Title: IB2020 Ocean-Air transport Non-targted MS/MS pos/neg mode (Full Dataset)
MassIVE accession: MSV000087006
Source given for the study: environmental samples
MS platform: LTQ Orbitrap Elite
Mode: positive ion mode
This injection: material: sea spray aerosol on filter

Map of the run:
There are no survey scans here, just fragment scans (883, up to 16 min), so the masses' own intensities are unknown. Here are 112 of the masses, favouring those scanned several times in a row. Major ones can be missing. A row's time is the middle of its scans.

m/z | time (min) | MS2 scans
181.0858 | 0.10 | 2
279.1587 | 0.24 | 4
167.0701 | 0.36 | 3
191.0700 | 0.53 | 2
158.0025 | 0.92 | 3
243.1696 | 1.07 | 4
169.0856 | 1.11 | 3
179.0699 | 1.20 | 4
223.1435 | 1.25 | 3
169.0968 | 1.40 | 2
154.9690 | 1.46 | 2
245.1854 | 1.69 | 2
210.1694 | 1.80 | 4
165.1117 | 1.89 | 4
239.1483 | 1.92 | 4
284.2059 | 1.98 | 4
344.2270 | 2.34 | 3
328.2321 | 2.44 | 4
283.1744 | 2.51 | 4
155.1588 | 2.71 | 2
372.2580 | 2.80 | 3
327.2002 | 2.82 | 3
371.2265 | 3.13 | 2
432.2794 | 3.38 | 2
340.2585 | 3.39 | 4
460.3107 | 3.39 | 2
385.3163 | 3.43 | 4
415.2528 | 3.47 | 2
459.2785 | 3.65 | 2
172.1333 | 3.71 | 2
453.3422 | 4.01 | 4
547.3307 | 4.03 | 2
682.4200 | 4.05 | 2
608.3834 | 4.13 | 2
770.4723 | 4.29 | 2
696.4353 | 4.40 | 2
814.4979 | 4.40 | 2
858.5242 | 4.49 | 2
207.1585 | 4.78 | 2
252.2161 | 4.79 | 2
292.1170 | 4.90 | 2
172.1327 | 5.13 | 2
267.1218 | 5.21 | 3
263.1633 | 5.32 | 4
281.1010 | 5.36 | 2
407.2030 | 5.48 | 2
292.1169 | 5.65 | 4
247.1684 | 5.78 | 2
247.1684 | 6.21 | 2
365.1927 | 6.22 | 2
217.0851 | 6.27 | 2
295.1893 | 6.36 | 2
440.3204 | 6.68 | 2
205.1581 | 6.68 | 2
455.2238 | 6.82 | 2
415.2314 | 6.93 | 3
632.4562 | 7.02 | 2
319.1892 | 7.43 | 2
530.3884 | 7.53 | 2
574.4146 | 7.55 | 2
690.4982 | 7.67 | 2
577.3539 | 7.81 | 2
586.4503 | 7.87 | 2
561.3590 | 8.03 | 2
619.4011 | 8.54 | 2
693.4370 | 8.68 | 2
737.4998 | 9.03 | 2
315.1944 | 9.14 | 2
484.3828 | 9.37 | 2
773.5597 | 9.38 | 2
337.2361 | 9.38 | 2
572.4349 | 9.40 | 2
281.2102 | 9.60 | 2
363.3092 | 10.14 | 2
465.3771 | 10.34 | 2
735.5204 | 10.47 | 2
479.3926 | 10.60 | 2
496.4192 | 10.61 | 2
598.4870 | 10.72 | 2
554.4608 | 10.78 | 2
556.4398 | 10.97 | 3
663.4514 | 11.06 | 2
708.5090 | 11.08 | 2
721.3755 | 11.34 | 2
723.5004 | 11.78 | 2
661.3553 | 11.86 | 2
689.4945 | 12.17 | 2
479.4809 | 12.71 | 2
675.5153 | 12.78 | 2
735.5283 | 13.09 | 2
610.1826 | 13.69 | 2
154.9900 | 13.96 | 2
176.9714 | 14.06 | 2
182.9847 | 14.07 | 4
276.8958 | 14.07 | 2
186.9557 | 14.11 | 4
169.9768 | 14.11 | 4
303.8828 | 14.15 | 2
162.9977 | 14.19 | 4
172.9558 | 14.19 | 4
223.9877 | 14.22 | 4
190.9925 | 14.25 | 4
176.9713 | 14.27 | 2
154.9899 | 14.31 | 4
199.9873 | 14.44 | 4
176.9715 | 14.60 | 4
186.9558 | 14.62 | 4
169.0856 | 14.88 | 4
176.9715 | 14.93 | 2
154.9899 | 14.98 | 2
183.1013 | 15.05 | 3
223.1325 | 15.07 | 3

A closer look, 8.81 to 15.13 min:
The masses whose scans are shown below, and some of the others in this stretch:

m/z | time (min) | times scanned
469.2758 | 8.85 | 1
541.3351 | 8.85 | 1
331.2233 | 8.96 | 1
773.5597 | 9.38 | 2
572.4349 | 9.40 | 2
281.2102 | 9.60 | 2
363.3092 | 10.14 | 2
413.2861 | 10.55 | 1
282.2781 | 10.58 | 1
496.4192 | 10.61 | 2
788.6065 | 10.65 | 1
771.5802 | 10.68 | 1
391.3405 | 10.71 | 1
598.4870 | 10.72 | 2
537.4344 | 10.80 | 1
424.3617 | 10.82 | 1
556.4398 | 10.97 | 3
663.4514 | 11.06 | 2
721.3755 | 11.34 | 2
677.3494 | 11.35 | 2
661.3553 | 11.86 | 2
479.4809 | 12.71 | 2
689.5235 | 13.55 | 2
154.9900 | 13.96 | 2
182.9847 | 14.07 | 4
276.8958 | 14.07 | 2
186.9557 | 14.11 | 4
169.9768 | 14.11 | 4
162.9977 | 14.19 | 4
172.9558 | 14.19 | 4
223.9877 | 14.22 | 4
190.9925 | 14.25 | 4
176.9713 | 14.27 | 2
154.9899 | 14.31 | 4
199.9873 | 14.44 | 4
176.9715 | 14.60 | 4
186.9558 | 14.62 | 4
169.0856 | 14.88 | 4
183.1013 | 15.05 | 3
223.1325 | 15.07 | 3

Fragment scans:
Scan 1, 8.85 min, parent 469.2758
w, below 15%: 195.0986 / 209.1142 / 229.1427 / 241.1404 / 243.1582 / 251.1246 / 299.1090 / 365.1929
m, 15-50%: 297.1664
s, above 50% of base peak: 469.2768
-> Best ion formula, uncertain: C23H42NaO8+.
Peak assignments: 195.0986 C9H16NaO3+; 209.1142 C10H18NaO3+; 229.1427 C12H21O4+; 241.1404 C11H22NaO4+; 243.1582 C13H23O4+; 251.1246 C12H20NaO4+; 297.1664 C14H26NaO5+; 299.1090 C12H20NaO7+; 365.1929 C18H30NaO6+; 469.2768 precursor

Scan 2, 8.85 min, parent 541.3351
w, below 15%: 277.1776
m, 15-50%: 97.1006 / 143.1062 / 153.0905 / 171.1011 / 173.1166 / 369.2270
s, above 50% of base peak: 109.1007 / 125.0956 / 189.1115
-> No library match. Formula candidates: C29H49O9+, score 0.76. If C29H49O9+: fragment formulas: 277.1776 C17H25O3+, 189.1115 C9H17O4+, 173.1166 C9H17O3+, 171.1011 C9H15O3+, 153.0905 C9H13O2+, 143.1062 C8H15O2+, 125.0956 C8H13O+, 109.1007 C8H13+, 97.1006 C7H13+.

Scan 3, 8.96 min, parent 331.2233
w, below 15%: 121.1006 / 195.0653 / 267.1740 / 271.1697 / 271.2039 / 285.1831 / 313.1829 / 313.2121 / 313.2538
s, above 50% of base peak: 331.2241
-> Composition C19H32NaO3+; not identified further. Another ion of the same compound would help confirm this.

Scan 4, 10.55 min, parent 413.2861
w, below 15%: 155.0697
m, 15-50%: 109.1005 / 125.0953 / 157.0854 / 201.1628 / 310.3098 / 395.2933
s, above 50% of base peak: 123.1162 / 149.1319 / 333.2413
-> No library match. Formula candidates: C21H42NaO6+, score 0.13. Small ions: 157.0854 C8H13O3+, 155.0697 C8H11O3+, 149.1319 C11H17+, 125.0953 C8H13O+, 123.1162 C9H15+, 109.1005 C8H13+.

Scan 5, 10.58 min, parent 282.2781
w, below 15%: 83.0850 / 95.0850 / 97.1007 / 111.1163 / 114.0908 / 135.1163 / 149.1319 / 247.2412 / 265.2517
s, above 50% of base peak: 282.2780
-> Tentatively the lipid FA 18:1 amide (C18H35NO, [M+H]+).
Peak assignments: 83.0850 C6H11+; 95.0850 C7H11+; 97.1007 C7H13+; 111.1163 C8H15+; 114.0908 C6H12NO+; 135.1163 C10H15+; 149.1319 C11H17+; 247.2412 C18H31+ (loss of H2O + NH3); 265.2517 C18H33O+ (loss of NH3); 282.2780 precursor

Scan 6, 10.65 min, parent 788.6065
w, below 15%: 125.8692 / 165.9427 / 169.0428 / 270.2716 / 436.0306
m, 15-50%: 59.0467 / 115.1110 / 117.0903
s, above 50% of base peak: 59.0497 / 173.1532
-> Ion C40H86NO13+, likely [M+NH4]+ of C40H82O13; structure open. A better scan would help confirm this.
Peak assignments: 59.0497 C3H7O+; 115.1110 C7H15O+; 117.0903 C6H13O2+; 173.1532 C10H21O2+
Chance of each structure for C40H82O13 [M+NH4]+: CCCCOCC(C)OCC(C)OCC(C)OCC(C)OCC(C)OCC(C)OCC(C)OCC(C)OCC(C)OCC(C)OCC(C)OCC(C)O 33%; CCCCOC(C)COC(C)COC(C)COC(C)COC(C)COC(C)COC(C)COC(C)COC(C)COC(C)COC(C)COC(C)CO 21%; none of these 46%

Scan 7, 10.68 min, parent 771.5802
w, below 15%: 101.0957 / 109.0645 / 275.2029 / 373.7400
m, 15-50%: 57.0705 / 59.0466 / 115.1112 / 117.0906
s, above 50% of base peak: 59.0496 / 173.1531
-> Comes out with scan 6, and the two masses fit one molecule, C40H82O13, as [M+NH4]+ there and [M+H]+ here. So this ion is probably C40H83O13+.
Peak assignments: 57.0705 C4H9+; 59.0496 C3H7O+; 101.0957 C6H13O+; 109.0645 C7H9O+; 115.1112 C7H15O+; 117.0906 C6H13O2+; 173.1531 C10H21O2+

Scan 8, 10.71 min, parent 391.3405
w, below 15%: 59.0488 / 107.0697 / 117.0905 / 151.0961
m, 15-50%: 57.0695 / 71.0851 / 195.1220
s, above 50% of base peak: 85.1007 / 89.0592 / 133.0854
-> [M+H]+ of C22H46O5; a weak lead is 2-[2-[2-(2-tetradecoxyethoxy)ethoxy]ethoxy]ethanol, CCCCCCCCCCCCCCOCCOCCOCCOCCO or something close to it.
Peak assignments: 57.0695 C4H9+; 59.0488 C3H7O+; 71.0851 C5H11+; 85.1007 C6H13+; 107.0697 C4H11O3+; 117.0905 C6H13O2+; 151.0961 C6H15O4+; 195.1220 C8H19O5+

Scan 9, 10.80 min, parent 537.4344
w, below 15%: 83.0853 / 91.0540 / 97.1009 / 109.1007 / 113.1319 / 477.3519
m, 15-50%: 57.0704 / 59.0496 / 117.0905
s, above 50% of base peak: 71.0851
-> Ion C29H61O8+, likely [M+H]+ of C29H60O8; structure open.
Peak assignments: 57.0704 C4H9+; 59.0496 C3H7O+; 71.0851 C5H11+; 83.0853 C6H11+; 91.0540 C7H7+; 97.1009 C7H13+; 109.1007 C8H13+; 113.1319 C8H17+; 117.0905 C6H13O2+
Chance of each structure for C29H60O8 [M+H]+: CCCCCCCCOCC(C)OCC(C)OCC(C)OCC(C)OCC(C)OCC(C)OCC(C)O (in silico) 14%; none of these 86%

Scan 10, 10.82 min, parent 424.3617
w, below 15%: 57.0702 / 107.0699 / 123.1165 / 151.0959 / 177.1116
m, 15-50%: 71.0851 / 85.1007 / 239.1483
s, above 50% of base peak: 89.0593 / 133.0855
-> Likely Laureth-5, CCCCCCCCCCCCOCCOCCOCCOCCOCCO or a close isomer (C22H46O6, [M+NH4]+).
Peak assignments: 57.0702 C4H9+; 71.0851 C5H11+; 85.1007 C6H13+; 107.0699 C4H11O3+; 123.1165 C9H15+; 151.0959 C6H15O4+; 239.1483 C10H23O6+

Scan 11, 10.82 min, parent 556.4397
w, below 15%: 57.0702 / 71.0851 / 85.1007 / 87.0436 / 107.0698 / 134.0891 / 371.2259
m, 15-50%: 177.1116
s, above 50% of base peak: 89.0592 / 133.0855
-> [M+NH4]+ of C28H58O9; a weak lead is Octaethylene glycol monododecyl ether, CCCCCCCCCCCCOCCOCCOCCOCCOCCOCCOCCOCCO or something close to it.
Peak assignments: 57.0702 C4H9+; 71.0851 C5H11+; 85.1007 C6H13+; 87.0436 C4H7O2+; 89.0592 C4H9O2+; 107.0698 C4H11O3+; 133.0855 C6H13O3+; 177.1116 C8H17O4+; 371.2259 C16H35O9+

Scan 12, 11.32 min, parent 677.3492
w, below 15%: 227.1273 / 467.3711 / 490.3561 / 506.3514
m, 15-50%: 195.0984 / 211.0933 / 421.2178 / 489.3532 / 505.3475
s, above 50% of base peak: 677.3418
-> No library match. No confident formula.

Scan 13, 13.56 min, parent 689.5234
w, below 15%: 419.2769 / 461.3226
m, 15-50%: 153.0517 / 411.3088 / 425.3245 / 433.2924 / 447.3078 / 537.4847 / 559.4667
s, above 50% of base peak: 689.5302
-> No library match. No confident formula.

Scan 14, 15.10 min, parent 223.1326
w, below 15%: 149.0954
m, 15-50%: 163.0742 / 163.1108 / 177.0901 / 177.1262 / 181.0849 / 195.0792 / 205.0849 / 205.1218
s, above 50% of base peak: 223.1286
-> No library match. No confident formula. Mass differences fit H2O to 205.1218, CH2O2 to 177.1262, C2H6O to 177.0901, C2H4O2 to 163.1108. Small ions: 163.1108 C11H15O+, 149.0954 C10H13O+.

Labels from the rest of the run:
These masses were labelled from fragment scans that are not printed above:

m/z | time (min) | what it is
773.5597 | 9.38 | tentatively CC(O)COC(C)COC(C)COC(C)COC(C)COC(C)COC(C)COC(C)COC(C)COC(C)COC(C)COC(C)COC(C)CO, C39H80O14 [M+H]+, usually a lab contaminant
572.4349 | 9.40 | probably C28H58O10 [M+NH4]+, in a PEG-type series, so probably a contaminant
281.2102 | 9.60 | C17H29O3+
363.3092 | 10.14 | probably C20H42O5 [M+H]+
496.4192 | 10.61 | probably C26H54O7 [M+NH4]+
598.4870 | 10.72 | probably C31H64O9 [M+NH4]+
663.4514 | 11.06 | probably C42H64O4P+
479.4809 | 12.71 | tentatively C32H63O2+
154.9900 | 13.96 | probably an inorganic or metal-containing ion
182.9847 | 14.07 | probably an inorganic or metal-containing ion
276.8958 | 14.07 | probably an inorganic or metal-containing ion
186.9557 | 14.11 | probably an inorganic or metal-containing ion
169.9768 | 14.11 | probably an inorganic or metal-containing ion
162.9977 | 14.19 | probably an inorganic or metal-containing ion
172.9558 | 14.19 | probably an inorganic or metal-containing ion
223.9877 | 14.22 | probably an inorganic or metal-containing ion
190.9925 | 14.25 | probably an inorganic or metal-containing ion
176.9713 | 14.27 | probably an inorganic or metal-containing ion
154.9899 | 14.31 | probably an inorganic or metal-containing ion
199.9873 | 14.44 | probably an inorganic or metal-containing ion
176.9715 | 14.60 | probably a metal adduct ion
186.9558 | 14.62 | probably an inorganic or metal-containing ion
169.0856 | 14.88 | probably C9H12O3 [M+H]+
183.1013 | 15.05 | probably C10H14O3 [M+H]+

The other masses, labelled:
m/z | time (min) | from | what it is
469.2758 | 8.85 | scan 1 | tentatively C23H42NaO8+
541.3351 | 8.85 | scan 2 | unlabelled
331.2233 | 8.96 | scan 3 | probably C19H32NaO3+
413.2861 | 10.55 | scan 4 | unlabelled
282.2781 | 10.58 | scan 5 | tentatively FA 18:1 amide, C18H35NO [M+H]+, usually a lab contaminant
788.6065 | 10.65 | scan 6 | probably C40H82O13 [M+NH4]+
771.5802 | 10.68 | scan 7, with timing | probably [M+H]+ of the molecule that gives 788.6065 (C40H82O13)
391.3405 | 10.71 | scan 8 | tentatively 2-[2-[2-(2-tetradecoxyethoxy)ethoxy]ethoxy]ethanol or an isomer, C22H46O5 [M+H]+, usually a lab contaminant
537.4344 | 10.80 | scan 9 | probably C29H60O8 [M+H]+
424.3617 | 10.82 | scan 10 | likely Laureth-5 or an isomer, C22H46O6 [M+NH4]+, usually a lab contaminant
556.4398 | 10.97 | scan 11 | tentatively Octaethylene glycol monododecyl ether or an isomer, C28H58O9 [M+NH4]+, usually a lab contaminant
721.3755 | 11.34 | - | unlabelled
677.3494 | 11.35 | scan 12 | unlabelled
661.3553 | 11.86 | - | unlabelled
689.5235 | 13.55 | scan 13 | unlabelled
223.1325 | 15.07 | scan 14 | unlabelled

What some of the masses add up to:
- At 10.65 min, 2 masses probably come from one molecule, C40H82O13: 788.6065 [M+NH4]+ and 771.5802 [M+H]+.